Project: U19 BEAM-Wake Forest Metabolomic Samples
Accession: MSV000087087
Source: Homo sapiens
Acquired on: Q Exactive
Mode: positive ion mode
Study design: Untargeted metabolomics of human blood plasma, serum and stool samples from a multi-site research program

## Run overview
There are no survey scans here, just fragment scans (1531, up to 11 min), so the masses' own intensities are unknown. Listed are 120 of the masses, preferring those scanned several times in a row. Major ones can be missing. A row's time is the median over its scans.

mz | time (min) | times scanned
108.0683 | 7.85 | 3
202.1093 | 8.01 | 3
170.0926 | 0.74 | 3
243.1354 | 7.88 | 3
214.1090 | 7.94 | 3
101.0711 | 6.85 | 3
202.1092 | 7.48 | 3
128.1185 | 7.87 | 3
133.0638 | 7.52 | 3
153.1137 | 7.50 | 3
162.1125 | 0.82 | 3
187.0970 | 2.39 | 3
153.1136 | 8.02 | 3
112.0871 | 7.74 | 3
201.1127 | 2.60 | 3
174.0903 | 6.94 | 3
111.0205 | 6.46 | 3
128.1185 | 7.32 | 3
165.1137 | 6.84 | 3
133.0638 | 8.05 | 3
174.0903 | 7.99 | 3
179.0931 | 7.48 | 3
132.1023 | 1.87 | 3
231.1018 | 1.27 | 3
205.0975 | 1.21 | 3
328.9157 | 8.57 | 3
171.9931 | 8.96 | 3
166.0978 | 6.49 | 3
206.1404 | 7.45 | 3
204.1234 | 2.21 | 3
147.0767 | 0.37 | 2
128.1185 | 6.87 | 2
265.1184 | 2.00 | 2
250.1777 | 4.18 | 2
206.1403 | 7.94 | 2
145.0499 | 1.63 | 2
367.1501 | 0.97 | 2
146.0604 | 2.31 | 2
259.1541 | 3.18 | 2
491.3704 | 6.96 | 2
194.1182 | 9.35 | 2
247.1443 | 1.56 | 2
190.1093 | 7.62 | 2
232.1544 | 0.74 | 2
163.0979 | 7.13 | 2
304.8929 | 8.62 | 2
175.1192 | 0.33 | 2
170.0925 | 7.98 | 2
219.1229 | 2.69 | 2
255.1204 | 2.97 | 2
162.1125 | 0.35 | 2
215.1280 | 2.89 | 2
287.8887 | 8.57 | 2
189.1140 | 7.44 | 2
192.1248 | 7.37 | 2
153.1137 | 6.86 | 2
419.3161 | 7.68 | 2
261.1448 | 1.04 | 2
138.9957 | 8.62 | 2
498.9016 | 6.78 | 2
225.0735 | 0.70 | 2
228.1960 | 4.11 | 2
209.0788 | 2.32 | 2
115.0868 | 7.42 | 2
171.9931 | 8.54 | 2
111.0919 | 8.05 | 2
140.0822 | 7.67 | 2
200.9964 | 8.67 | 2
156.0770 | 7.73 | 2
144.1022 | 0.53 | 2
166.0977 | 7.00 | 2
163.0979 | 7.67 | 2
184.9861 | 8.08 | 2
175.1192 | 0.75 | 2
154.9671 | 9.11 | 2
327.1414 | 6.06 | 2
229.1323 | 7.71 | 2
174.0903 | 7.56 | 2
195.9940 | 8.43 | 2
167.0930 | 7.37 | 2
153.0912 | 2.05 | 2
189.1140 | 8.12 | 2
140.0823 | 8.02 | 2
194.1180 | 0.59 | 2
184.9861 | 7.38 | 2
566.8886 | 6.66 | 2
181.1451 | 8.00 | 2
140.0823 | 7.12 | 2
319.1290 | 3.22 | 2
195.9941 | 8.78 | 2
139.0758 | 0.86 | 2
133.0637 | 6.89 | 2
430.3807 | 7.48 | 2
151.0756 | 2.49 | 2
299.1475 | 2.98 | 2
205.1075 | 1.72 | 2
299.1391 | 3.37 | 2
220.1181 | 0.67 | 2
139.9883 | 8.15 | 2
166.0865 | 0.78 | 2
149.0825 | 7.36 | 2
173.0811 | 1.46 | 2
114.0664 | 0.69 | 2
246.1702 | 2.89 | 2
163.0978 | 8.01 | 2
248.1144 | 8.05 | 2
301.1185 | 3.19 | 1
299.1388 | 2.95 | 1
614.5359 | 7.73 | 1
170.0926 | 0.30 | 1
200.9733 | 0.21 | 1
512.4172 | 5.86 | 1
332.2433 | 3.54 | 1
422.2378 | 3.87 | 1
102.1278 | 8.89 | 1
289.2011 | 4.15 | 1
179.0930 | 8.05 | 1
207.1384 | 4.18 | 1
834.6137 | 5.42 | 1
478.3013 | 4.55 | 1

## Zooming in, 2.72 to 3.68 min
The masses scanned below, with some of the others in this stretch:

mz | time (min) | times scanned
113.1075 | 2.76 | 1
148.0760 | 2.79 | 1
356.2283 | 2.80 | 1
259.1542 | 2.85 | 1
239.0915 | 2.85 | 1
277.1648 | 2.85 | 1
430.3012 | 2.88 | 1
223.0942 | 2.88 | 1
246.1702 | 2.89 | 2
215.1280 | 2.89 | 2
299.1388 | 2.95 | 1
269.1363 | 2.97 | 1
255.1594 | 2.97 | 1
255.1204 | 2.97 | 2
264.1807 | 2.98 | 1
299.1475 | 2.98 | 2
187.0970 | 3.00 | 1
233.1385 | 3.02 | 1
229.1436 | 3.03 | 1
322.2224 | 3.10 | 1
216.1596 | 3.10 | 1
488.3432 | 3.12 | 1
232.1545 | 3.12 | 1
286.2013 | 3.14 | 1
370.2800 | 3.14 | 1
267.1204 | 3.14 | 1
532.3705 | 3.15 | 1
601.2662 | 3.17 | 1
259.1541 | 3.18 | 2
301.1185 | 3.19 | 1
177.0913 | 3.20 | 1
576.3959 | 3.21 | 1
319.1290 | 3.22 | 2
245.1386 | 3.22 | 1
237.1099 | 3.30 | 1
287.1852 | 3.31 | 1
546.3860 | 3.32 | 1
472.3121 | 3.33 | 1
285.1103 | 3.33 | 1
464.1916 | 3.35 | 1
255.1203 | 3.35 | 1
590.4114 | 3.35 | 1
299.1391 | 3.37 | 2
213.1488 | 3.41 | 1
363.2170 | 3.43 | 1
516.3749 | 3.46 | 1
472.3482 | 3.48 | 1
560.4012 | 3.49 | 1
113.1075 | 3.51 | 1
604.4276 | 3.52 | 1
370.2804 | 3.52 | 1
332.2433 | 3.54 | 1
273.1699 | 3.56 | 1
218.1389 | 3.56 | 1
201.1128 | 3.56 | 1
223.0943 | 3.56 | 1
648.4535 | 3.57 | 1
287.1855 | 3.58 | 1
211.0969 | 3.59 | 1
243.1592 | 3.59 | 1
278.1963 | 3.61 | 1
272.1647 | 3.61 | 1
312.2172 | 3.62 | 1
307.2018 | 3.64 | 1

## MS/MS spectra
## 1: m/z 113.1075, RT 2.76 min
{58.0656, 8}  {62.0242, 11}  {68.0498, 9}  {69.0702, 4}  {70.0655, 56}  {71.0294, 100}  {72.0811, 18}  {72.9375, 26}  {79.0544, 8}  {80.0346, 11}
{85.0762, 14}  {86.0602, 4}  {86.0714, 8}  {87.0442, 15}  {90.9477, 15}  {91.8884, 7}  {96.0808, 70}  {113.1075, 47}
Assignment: Ion C6H13N2+, likely [M+H]+ of C6H12N2; structure open.

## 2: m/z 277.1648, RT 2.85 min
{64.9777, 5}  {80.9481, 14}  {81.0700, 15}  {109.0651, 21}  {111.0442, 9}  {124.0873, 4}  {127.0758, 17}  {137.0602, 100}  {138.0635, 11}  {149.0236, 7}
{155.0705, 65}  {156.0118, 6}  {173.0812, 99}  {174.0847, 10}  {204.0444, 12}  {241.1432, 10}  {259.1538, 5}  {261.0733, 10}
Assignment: Tentative composition C13H25O6+. (p = 0.82).
Peaks:
  259.1538 C13H23O5+ (loss of H2O)
  241.1432 C13H21O4+ (loss of 2 H2O)
  173.0812 C8H13O4+ (loss of C5H12O2)
  137.0602 C8H9O2+
  127.0758 C7H11O2+ (loss of C6H14O4)
  111.0442 C6H7O2+
  109.0651 C7H9O+
  81.0700 C6H9+ (loss of C7H16O6)

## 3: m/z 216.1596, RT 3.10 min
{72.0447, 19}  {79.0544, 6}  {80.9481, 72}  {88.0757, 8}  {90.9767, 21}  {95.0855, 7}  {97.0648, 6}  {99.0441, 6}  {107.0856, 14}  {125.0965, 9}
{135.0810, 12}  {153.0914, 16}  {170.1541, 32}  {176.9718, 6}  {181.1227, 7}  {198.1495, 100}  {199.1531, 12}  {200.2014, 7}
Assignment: Composition C11H22NO3+; not identified further. (p = 1.00).
Peaks:
  198.1495 C11H20NO2+ (loss of H2O)
  181.1227 C11H17O2+ (loss of H2O + NH3)
  170.1541 C10H20NO+ (loss of CH2O2)
  153.0914 C9H13O2+
  135.0810 C9H11O+
  125.0965 C8H13O+ (loss of C3H9NO2)
  107.0856 C8H11+
  99.0441 C5H7O2+ (loss of C6H15NO)
  97.0648 C6H9O+ (loss of C5H13NO2)
  95.0855 C7H11+ (loss of C4H11NO3)
  79.0544 C6H7+

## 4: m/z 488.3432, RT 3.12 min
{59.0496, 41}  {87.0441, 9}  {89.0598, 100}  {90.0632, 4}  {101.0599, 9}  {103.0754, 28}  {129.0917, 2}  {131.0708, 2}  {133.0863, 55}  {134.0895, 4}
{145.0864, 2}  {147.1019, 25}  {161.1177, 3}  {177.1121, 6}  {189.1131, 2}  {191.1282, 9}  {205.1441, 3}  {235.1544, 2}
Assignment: Ion C22H50NO10+, likely [M+NH4]+ of C22H46O10; structure open. (p = 0.99). Class: Organooxygen compounds.
Peaks:
  191.1282 C9H19O4+
  177.1121 C8H17O4+
  147.1019 C7H15O3+
  133.0863 C6H13O3+
  103.0754 C5H11O2+
  101.0599 C5H9O2+
  89.0598 C4H9O2+
  87.0441 C4H7O2+
  59.0496 C3H7O+
Chance of each structure for C22H46O10 [M+NH4]+:
  CCCOCCOCCOCCOCCOCCOCCOCCOCCOCCOC 0.28
  COCCOCCOCCOCCOCCOCCOCCOCCOCCOC(C)C 0.11
  none of these 0.61

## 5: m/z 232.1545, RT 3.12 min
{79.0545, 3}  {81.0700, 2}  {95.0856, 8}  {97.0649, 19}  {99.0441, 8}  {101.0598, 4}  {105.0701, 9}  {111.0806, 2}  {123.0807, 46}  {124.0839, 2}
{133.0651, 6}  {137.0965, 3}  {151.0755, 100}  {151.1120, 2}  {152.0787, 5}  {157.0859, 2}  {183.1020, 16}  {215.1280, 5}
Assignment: Composition C11H22NO4+; not identified further. (p = 1.00).
Peaks:
  215.1280 C11H19O4+ (loss of NH3)
  183.1020 C10H15O3+
  151.0755 C9H11O2+
  133.0651 C9H9O+
  123.0807 C8H11O+
  105.0701 C8H9+
  101.0598 C5H9O2+ (loss of C6H13NO2)
  99.0441 C5H7O2+ (loss of C6H15NO2)
  97.0649 C6H9O+ (loss of C5H13NO3)
  95.0856 C7H11+ (loss of C4H11NO4)

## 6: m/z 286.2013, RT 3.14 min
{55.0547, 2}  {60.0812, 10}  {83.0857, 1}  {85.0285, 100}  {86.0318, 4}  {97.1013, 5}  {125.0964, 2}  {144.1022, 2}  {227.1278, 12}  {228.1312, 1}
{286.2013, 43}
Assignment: Composition C15H28NO4+; not identified further. (p = 1.00). Class: Fatty Acyls.
Peaks:
  286.2013 C15H28NO4+ (precursor)
  227.1278 C12H19O4+ (loss of C3H9N)
  97.1013 C7H13+ (loss of C8H15NO4)
  85.0285 C4H5O2+
  60.0812 C3H10N+

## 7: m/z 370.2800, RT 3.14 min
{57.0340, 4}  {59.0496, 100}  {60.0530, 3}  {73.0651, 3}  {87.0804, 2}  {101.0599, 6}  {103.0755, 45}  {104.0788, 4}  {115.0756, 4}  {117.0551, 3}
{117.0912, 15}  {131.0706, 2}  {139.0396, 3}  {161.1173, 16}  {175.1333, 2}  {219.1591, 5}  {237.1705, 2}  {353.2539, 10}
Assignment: Ion C17H40NO7+, likely [M+NH4]+ of C17H36O7; structure open. (p = 0.97). Class: Organooxygen compounds.
Peaks:
  353.2539 C17H37O7+ (loss of NH3)
  161.1173 C8H17O3+
  117.0912 C6H13O2+
  103.0755 C5H11O2+
  101.0599 C5H9O2+
  59.0496 C3H7O+
Chance of each structure for C17H36O7 [M+NH4]+:
  CC(O)COC(C)COC(C)COC(C)COC(C)COCCO (in silico) 0.10
  CC(CO)OCC(C)OCC(C)OCC(C)OCC(C)OCCO (in silico) 0.03
  none of these 0.87

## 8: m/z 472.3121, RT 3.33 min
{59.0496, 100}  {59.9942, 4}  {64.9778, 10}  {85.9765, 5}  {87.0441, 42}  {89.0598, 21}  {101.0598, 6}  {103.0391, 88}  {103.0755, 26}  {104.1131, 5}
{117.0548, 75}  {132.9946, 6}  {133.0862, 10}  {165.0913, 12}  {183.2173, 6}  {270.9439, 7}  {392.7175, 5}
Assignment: Ion C21H46NO10+, likely [M+NH4]+ of C21H42O10; structure open. (p = 0.98). Class: Carboxylic acids and derivatives.
Peaks:
  165.0913 C10H13O2+
  133.0862 C6H13O3+
  117.0548 C5H9O3+
  103.0755 C5H11O2+
  103.0391 C4H7O3+
  101.0598 C5H9O2+
  89.0598 C4H9O2+
  87.0441 C4H7O2+
  59.0496 C3H7O+
Chance of each structure:
  CCCCOCCOCCOCCOCCOCCOCCOCCOCC(=O)OC as [M+NH4]+ 0.24
  COCCOCCOCCOCCOCCOCCOCCOCC(=O)OC(C)(C)C as [M+NH4]+ 0.13
  COCCOCCOCCOCCOCCOCCOCCOCCOCCOCCN as [M+H]+ 0.06
  none of these 0.57

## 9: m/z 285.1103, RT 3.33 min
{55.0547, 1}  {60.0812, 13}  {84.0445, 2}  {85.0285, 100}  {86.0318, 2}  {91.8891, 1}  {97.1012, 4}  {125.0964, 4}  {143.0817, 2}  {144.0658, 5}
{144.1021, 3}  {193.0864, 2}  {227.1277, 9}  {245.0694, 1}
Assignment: Ion C12H22KO5+, likely [M+K]+ of C12H22O5; structure open. Another ion of the same compound would help confirm this. (p = 0.72).
Peaks:
  227.1277 C12H19O4+
  85.0285 C4H5O2+

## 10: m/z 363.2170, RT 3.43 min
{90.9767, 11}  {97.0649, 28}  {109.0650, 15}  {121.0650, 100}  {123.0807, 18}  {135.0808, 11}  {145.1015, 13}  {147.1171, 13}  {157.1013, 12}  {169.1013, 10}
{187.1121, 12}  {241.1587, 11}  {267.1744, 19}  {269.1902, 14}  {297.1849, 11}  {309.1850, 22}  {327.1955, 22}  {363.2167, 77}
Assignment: Neutral formula C21H30O5 ([M+H]+); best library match Hydrocortisone, SMILES CC12CCC(=O)C=C1CCC1C2C(O)CC2(C)C1CCC2(O)C(=O)CO. (Steroids and steroid derivatives).
Peaks:
  363.2167 C21H31O5+ (precursor)
  327.1955 C21H27O3+ (loss of 2 H2O)
  309.1850 C21H25O2+ (loss of 3 H2O)
  297.1849 C20H25O2+
  269.1902 C19H25O+ (loss of C2H6O4)
  267.1744 C19H23O+
  241.1587 C17H21O+ (loss of C4H10O4)
  187.1121 C13H15O+ (loss of C8H16O4)
  169.1013 C13H13+ (loss of C8H18O5)
  157.1013 C12H13+
  147.1171 C11H15+
  145.1015 C11H13+
  135.0808 C9H11O+
  123.0807 C8H11O+
  121.0650 C8H9O+
  109.0650 C7H9O+
  97.0649 C6H9O+

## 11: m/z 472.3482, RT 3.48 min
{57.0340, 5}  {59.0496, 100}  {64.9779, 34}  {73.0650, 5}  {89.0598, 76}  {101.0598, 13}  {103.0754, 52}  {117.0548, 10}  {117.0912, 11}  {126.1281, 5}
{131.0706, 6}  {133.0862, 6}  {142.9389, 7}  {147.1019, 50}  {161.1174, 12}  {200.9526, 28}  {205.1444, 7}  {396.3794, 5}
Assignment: Ion C22H50NO9+, likely [M+NH4]+ of C22H46O9; structure open. (p = 0.91). Class: Organooxygen compounds.
Peaks:
  205.1444 C10H21O4+
  161.1174 C8H17O3+
  147.1019 C7H15O3+
  133.0862 C6H13O3+
  131.0706 C6H11O3+
  117.0912 C6H13O2+
  117.0548 C5H9O3+
  103.0754 C5H11O2+
  101.0598 C5H9O2+
  89.0598 C4H9O2+
  73.0650 C4H9O+
  59.0496 C3H7O+
  57.0340 C3H5O+

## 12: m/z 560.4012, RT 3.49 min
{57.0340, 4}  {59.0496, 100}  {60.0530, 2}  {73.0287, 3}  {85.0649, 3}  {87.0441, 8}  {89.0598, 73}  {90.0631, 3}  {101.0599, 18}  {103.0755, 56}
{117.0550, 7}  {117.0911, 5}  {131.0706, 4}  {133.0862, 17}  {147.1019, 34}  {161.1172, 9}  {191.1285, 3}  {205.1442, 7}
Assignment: Ion C26H58NO11+, likely [M+NH4]+ of C26H54O11; structure open. (p = 0.95). Class: Organooxygen compounds.
Peaks:
  205.1442 C10H21O4+
  161.1172 C8H17O3+
  147.1019 C7H15O3+
  133.0862 C6H13O3+
  117.0911 C6H13O2+
  117.0550 C5H9O3+
  103.0755 C5H11O2+
  101.0599 C5H9O2+
  89.0598 C4H9O2+
  87.0441 C4H7O2+
  59.0496 C3H7O+

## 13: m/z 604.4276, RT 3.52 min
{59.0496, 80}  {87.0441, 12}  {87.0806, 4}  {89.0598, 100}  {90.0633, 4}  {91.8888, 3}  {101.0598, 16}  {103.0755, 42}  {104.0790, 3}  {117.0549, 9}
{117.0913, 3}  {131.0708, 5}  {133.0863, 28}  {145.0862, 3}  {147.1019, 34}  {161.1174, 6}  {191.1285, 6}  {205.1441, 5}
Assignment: Ion C28H62NO12+, likely [M+NH4]+ of C28H58O12; structure open. (p = 0.94). Class: Organooxygen compounds.
Peaks:
  205.1441 C10H21O4+
  191.1285 C9H19O4+
  161.1174 C8H17O3+
  147.1019 C7H15O3+
  133.0863 C6H13O3+
  131.0708 C6H11O3+
  117.0549 C5H9O3+
  103.0755 C5H11O2+
  101.0598 C5H9O2+
  89.0598 C4H9O2+
  87.0441 C4H7O2+
  59.0496 C3H7O+

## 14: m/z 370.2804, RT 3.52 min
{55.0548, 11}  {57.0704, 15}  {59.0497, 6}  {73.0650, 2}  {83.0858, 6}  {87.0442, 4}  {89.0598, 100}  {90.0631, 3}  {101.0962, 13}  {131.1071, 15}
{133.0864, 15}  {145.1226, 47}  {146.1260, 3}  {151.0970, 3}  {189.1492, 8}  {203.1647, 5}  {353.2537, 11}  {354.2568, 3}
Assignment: Ion C17H40NO7+, likely [M+NH4]+ of C17H36O7; structure open. (p = 0.99). Class: Organooxygen compounds.
Peaks:
  353.2537 C17H37O7+ (loss of NH3)
  203.1647 C11H23O3+
  189.1492 C10H21O3+
  145.1226 C8H17O2+
  133.0864 C6H13O3+
  131.1071 C7H15O2+
  101.0962 C6H13O+
  89.0598 C4H9O2+
  83.0858 C6H11+
  59.0497 C3H7O+
  57.0704 C4H9+
  55.0548 C4H7+
Chance of each structure for C17H36O7 [M+NH4]+:
  CCCCOCCOCCOCCCOCCOCCOCCO (in silico) 0.12
  CCCCOCCOCCOCCOCCCOCCOCCO (in silico) 0.05
  CCCCCOCCOCCOCCOCCOCCOCCO 0.03
  none of these 0.80

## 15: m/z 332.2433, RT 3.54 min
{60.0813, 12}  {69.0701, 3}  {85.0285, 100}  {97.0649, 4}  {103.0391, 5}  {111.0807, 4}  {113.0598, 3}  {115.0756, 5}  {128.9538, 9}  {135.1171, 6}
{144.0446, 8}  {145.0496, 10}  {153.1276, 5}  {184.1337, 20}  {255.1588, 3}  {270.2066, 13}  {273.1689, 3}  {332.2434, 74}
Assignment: Fragments are those of a acylcarnitine. Mass fits CAR 10:0;O, C17H33NO5, as [M+H]+.
Peaks:
  332.2434 C17H34NO5+ (precursor)
  270.2066 C15H28NO3+ (loss of C2H6O2)
  184.1337 C10H18NO2+ (loss of C7H16O3)
  153.1276 C10H17O+ (loss of C7H17NO4)
  145.0496 C6H9O4+ (loss of C11H25NO)
  135.1171 C10H15+
  115.0756 C6H11O2+
  103.0391 C4H7O3+
  85.0285 C4H5O2+
  60.0813 C3H10N+

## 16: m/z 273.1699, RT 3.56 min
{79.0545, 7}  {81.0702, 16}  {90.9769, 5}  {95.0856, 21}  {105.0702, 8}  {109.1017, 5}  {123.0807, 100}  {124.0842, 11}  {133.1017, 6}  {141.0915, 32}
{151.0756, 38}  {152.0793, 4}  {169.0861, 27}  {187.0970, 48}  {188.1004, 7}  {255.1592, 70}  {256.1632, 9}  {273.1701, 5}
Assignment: Composition C14H25O5+; not identified further. (p = 0.99).
Peaks:
  273.1701 C14H25O5+ (precursor)
  255.1592 C14H23O4+ (loss of H2O)
  187.0970 C9H15O4+ (loss of C5H10O)
  169.0861 C9H13O3+ (loss of C5H12O2)
  141.0915 C8H13O2+ (loss of C6H12O3)
  133.1017 C10H13+
  123.0807 C8H11O+ (loss of C6H14O4)
  109.1017 C8H13+ (loss of C6H12O5)
  105.0702 C8H9+
  95.0856 C7H11+ (loss of C7H14O5)
  81.0702 C6H9+ (loss of C8H16O5)
  79.0545 C6H7+ (loss of C8H18O5)

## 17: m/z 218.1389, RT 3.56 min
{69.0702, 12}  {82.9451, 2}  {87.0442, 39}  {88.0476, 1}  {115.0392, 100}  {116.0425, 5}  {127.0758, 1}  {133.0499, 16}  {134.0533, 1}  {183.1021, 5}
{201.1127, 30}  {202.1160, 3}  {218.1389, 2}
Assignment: Composition C10H20NO4+; not identified further. (p = 1.00).
Peaks:
  218.1389 C10H20NO4+ (precursor)
  201.1127 C10H17O4+ (loss of NH3)
  183.1021 C10H15O3+ (loss of H2O + NH3)
  133.0499 C5H9O4+ (loss of C5H11N)
  115.0392 C5H7O3+ (loss of C5H13NO)
  87.0442 C4H7O2+ (loss of C6H13NO2)
  69.0702 C5H9+ (loss of C5H11NO4)

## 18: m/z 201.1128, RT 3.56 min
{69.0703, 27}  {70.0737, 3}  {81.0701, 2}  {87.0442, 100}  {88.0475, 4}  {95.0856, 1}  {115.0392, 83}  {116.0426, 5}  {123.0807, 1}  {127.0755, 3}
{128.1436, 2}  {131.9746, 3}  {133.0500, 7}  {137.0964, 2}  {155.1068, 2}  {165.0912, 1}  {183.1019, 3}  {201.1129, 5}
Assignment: Composition C10H17O4+; not identified further. (p = 0.99).
Peaks:
  201.1129 C10H17O4+ (precursor)
  133.0500 C5H9O4+ (loss of C5H8)
  115.0392 C5H7O3+ (loss of C5H10O)
  87.0442 C4H7O2+ (loss of C6H10O2)
  69.0703 C5H9+ (loss of C5H8O4)
Chance of each structure for C10H16O4 [M+H]+:
  1,7-dioxacyclododecane-2,6-dione, O=C1CCCC(=O)OCCCCCO1 0.18
  2,2-diethyl-1,3-dioxocane-4,8-dione, CCC1(CC)OC(=O)CCCC(=O)O1 0.04
  none of these 0.78

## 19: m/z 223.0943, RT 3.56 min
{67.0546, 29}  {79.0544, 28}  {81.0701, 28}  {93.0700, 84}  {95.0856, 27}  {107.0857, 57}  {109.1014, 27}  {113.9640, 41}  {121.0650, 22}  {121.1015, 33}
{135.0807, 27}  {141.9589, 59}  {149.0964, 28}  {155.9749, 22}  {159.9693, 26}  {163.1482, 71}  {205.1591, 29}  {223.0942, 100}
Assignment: Composition C10H16NaO4+; not identified further. Another ion of the same compound would help confirm this. (p = 0.97).
Peaks:
  223.0942 C10H16NaO4+ (precursor)
  149.0964 C10H13O+
  135.0807 C9H11O+
  121.1015 C9H13+ (loss of CH3NaO4)
  121.0650 C8H9O+
  109.1014 C8H13+ (loss of C2H3NaO4)
  107.0857 C8H11+ (loss of C2H5NaO4)
  95.0856 C7H11+ (loss of C3H5NaO4)
  93.0700 C7H9+ (loss of C3H7NaO4)
  81.0701 C6H9+ (loss of C4H7NaO4)
  79.0544 C6H7+ (loss of C4H9NaO4)
  67.0546 C5H7+ (loss of C5H9NaO4)

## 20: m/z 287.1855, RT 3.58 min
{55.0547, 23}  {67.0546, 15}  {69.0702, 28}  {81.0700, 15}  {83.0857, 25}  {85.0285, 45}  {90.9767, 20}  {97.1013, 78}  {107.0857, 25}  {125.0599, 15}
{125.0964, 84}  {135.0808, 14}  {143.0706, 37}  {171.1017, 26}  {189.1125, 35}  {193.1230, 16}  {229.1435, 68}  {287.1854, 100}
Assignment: Tentative composition C15H27O5+. (p = 0.76).
Peaks:
  287.1854 C15H27O5+ (precursor)
  229.1435 C12H21O4+ (loss of C3H6O)
  193.1230 C12H17O2+
  189.1125 C9H17O4+ (loss of C6H10O)
  171.1017 C9H15O3+ (loss of C6H12O2)
  143.0706 C7H11O3+ (loss of C8H16O2)
  135.0808 C9H11O+
  125.0964 C8H13O+ (loss of C7H14O4)
  125.0599 C7H9O2+ (loss of C8H18O3)
  107.0857 C8H11+ (loss of C7H16O5)
  97.1013 C7H13+ (loss of C8H14O5)
  85.0285 C4H5O2+
  83.0857 C6H11+
  81.0700 C6H9+
  69.0702 C5H9+
  67.0546 C5H7+
  55.0547 C4H7+

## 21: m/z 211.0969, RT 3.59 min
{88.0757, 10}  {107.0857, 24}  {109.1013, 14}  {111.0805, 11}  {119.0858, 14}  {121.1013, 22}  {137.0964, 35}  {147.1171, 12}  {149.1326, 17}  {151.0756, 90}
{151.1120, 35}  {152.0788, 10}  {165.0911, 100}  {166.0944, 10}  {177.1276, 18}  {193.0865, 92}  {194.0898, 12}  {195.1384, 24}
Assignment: Ion C11H15O4+, likely [M+H]+ of C11H14O4; structure open. (p = 0.95).
Peaks:
  193.0865 C11H13O3+ (loss of H2O)
  165.0911 C10H13O2+ (loss of CH2O2)
  151.0756 C9H11O2+ (loss of C2H4O2)
  137.0964 C9H13O+ (loss of C2H2O3)
  121.1013 C9H13+ (loss of C2H2O4)
  119.0858 C9H11+ (loss of C2H4O4)
  111.0805 C7H11O+ (loss of C4H4O3)
  109.1013 C8H13+ (loss of C3H2O4)
  107.0857 C8H11+ (loss of C3H4O4)
Chance of each structure for C11H14O4 [M+H]+:
  3-(3,5-dimethoxyphenyl)propanoic acid, COc1cc(CCC(=O)O)cc(OC)c1 0.19
  none of these 0.81

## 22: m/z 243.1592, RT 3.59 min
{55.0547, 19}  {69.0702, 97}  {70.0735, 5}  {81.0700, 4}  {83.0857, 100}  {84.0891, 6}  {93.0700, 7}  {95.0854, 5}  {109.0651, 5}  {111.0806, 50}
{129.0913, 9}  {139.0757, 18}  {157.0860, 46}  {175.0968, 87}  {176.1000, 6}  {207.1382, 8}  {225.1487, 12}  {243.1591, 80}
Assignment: Composition C13H23O4+; not identified further. (p = 0.99).
Peaks:
  243.1591 C13H23O4+ (precursor)
  225.1487 C13H21O3+ (loss of H2O)
  207.1382 C13H19O2+ (loss of 2 H2O)
  175.0968 C8H15O4+ (loss of C5H8)
  157.0860 C8H13O3+ (loss of C5H10O)
  139.0757 C8H11O2+ (loss of C5H12O2)
  129.0913 C7H13O2+ (loss of C6H10O2)
  111.0806 C7H11O+ (loss of C6H12O3)
  109.0651 C7H9O+ (loss of C6H14O3)
  95.0854 C7H11+ (loss of C6H12O4)
  93.0700 C7H9+ (loss of C6H14O4)
  83.0857 C6H11+ (loss of C7H12O4)
  81.0700 C6H9+ (loss of C7H14O4)
  69.0702 C5H9+ (loss of C8H14O4)
  55.0547 C4H7+ (loss of C9H16O4)

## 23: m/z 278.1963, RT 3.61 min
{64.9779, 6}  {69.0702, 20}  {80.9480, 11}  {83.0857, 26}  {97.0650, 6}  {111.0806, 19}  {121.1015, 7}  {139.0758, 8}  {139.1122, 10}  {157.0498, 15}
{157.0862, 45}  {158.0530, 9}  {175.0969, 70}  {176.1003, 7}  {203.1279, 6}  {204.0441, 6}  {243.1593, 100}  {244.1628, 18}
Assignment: Ion C13H28NO5+, likely [M+NH4]+ of C13H24O5; structure open. (p = 0.97). Class: Hydroxy acids and derivatives.
Peaks:
  243.1593 C13H23O4+ (loss of H2O + NH3)
  203.1279 C10H19O4+ (loss of C3H9NO)
  175.0969 C8H15O4+ (loss of C5H13NO)
  139.1122 C9H15O+
  139.0758 C8H11O2+
  121.1015 C9H13+
  111.0806 C7H11O+
  97.0650 C6H9O+
  83.0857 C6H11+ (loss of C7H17NO5)
  69.0702 C5H9+
Chance of each structure for C13H24O5 [M+NH4]+:
  CC(C)(CO)COC(=O)CCCCCCC(=O)O (in silico) 0.17
  8-(5-hydroxypentoxy)-8-oxooctanoic acid, O=C(O)CCCCCCC(=O)OCCCCCO 0.08
  none of these 0.75

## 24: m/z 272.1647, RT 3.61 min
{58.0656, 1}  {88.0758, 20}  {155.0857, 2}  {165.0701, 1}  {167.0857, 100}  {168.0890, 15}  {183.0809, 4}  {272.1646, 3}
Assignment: C17H21NO2, seen as [M+H]+. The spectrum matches Diphenhydramine-N-oxide, C[N+](C)([O-])CCOC(c1ccccc1)c1ccccc1 (MSI level 2). Isomers are not excluded.
Peaks:
  272.1646 C17H22NO2+ (precursor)
  167.0857 C13H11+ (loss of C4H11NO2)
  155.0857 C12H11+ (loss of C5H11NO2)
  88.0758 C4H10NO+ (loss of C13H12O)
  58.0656 C3H8N+ dimethyliminium

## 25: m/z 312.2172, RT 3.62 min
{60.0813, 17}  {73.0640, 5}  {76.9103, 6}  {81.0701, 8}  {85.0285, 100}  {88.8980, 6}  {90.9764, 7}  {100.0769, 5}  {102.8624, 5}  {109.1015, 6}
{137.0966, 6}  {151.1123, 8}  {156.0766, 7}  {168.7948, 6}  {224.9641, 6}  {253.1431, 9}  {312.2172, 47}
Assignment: Fragments are those of a acylcarnitine. Mass fits CAR 10:2, C17H29NO4, as [M+H]+. The chain is known only by its carbons and double bonds.
Peaks:
  312.2172 C17H30NO4+ (precursor)
  253.1431 C14H21O4+ (loss of C3H9N)
  151.1123 C10H15O+ (loss of C7H15NO3)
  137.0966 C9H13O+ (loss of C8H17NO3)
  109.1015 C8H13+
  85.0285 C4H5O2+
  81.0701 C6H9+
  73.0640 C4H9O+
  60.0813 C3H10N+

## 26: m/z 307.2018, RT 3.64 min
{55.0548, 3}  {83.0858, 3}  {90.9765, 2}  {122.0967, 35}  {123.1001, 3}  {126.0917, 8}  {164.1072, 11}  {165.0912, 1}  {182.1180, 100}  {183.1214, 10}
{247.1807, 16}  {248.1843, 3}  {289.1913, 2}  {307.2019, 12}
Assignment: Tentative composition C17H27N2O3+. (p = 0.51).
Peaks:
  307.2019 C17H27N2O3+ (precursor)
  247.1807 C15H23N2O+ (loss of C2H4O2)
  182.1180 C10H16NO2+ (loss of C7H11NO)
  164.1072 C10H14NO+ (loss of C7H13NO2)
  126.0917 C7H12NO+ (loss of C10H15NO2)
  122.0967 C8H12N+ (loss of C9H15NO3)

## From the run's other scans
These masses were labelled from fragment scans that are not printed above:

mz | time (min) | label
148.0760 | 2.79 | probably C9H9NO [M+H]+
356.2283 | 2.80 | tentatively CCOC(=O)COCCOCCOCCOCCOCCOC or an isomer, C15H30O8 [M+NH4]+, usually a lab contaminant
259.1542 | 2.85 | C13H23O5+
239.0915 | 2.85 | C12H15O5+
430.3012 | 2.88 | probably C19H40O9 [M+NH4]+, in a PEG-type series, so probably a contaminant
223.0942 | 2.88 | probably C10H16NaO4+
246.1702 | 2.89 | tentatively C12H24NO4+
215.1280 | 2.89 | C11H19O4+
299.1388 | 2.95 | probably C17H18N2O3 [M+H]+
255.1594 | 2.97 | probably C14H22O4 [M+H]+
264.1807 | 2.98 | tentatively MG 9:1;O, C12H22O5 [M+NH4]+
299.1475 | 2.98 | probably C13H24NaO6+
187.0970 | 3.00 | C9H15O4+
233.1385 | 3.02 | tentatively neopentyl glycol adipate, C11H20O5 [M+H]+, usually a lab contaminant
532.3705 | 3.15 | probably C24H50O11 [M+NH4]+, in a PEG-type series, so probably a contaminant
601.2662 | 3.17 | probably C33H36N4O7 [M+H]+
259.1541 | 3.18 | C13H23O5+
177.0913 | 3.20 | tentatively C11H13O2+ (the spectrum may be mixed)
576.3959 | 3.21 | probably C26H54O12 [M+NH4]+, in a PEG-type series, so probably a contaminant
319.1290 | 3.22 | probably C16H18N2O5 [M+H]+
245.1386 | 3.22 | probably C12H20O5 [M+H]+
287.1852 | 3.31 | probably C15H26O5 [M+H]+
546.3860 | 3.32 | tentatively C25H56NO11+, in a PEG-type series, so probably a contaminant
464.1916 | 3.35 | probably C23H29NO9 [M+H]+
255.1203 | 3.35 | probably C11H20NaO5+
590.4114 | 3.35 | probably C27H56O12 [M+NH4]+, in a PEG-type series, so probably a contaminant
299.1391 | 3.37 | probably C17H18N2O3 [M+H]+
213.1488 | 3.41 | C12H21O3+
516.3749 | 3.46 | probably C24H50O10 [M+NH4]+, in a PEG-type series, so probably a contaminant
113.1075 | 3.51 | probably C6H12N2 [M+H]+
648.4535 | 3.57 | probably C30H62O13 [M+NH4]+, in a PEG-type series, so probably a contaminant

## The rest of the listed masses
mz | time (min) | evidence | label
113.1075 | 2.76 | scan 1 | probably C6H12N2 [M+H]+
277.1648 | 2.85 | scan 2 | tentatively C13H25O6+
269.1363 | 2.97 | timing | probably [M+Na]+ of the molecule that gives 264.1807 (tentatively MG 9:1;O)
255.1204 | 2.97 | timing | probably [M+Na]+ of the molecule that gives 233.1385 (tentatively neopentyl glycol adipate), usually a lab contaminant
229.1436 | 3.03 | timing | probably [M+H-H2O]+ of the molecule that gives 264.1807 (tentatively MG 9:1;O)
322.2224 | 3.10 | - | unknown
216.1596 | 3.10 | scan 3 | C11H22NO3+
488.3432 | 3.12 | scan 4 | probably C22H46O10 [M+NH4]+, in a PEG-type series, so probably a contaminant
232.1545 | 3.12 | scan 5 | C11H22NO4+
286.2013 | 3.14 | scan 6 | C15H28NO4+
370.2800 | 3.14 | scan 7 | probably C17H36O7 [M+NH4]+, in a PEG-type series, so probably a contaminant
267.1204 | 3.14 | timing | probably [M+Na]+ of the molecule that gives 245.1386 (C12H20O5)
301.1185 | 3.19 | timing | probably [M+H-H2O]+ of the molecule that gives 319.1290 (C16H18N2O5)
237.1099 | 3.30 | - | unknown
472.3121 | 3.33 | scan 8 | probably C21H42O10 [M+NH4]+
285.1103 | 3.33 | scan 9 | probably C12H22O5 [M+K]+
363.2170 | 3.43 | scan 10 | putatively Hydrocortisone, C21H30O5 [M+H]+
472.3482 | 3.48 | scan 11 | probably C22H46O9 [M+NH4]+, in a PEG-type series, so probably a contaminant
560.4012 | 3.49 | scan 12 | probably C26H54O11 [M+NH4]+, in a PEG-type series, so probably a contaminant
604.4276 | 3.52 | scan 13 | probably C28H58O12 [M+NH4]+, in a PEG-type series, so probably a contaminant
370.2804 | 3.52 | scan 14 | probably C17H36O7 [M+NH4]+, in a PEG-type series, so probably a contaminant
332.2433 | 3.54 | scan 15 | CAR 10:0;O, C17H33NO5 [M+H]+
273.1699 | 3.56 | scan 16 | C14H25O5+
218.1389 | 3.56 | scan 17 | C10H20NO4+
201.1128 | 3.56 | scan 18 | C10H17O4+
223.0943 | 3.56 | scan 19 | probably C10H16NaO4+
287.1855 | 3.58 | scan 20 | tentatively C15H27O5+
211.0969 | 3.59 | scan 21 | probably C11H14O4 [M+H]+
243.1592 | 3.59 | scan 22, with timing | probably [M+H-H2O]+ of the molecule that gives 278.1963 (C13H24O5)
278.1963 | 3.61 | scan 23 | probably C13H24O5 [M+NH4]+
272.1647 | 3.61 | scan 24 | putatively Diphenhydramine-N-oxide, C17H21NO2 [M+H]+
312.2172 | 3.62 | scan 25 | CAR 10:2, C17H29NO4 [M+H]+
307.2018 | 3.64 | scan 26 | tentatively C17H27N2O3+

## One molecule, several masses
- At 2.98 min, 3 masses probably come from one molecule, tentatively MG 9:1;O (C12H22O5): 264.1807 [M+NH4]+, 269.1363 [M+Na]+ and 229.1436 [M+H-H2O]+.
- At 3.02 min, 2 masses probably come from one molecule, tentatively neopentyl glycol adipate (C11H20O5), usually a lab contaminant: 233.1385 [M+H]+ and 255.1204 [M+Na]+.
- At 3.22 min, 2 masses probably come from one molecule, C16H18N2O5: 319.1290 [M+H]+ and 301.1185 [M+H-H2O]+.
- At 3.22 min, 2 masses probably come from one molecule, C12H20O5: 245.1386 [M+H]+ and 267.1204 [M+Na]+.
- At 3.61 min, 2 masses probably come from one molecule, C13H24O5: 278.1963 [M+NH4]+ and 243.1592 [M+H-H2O]+.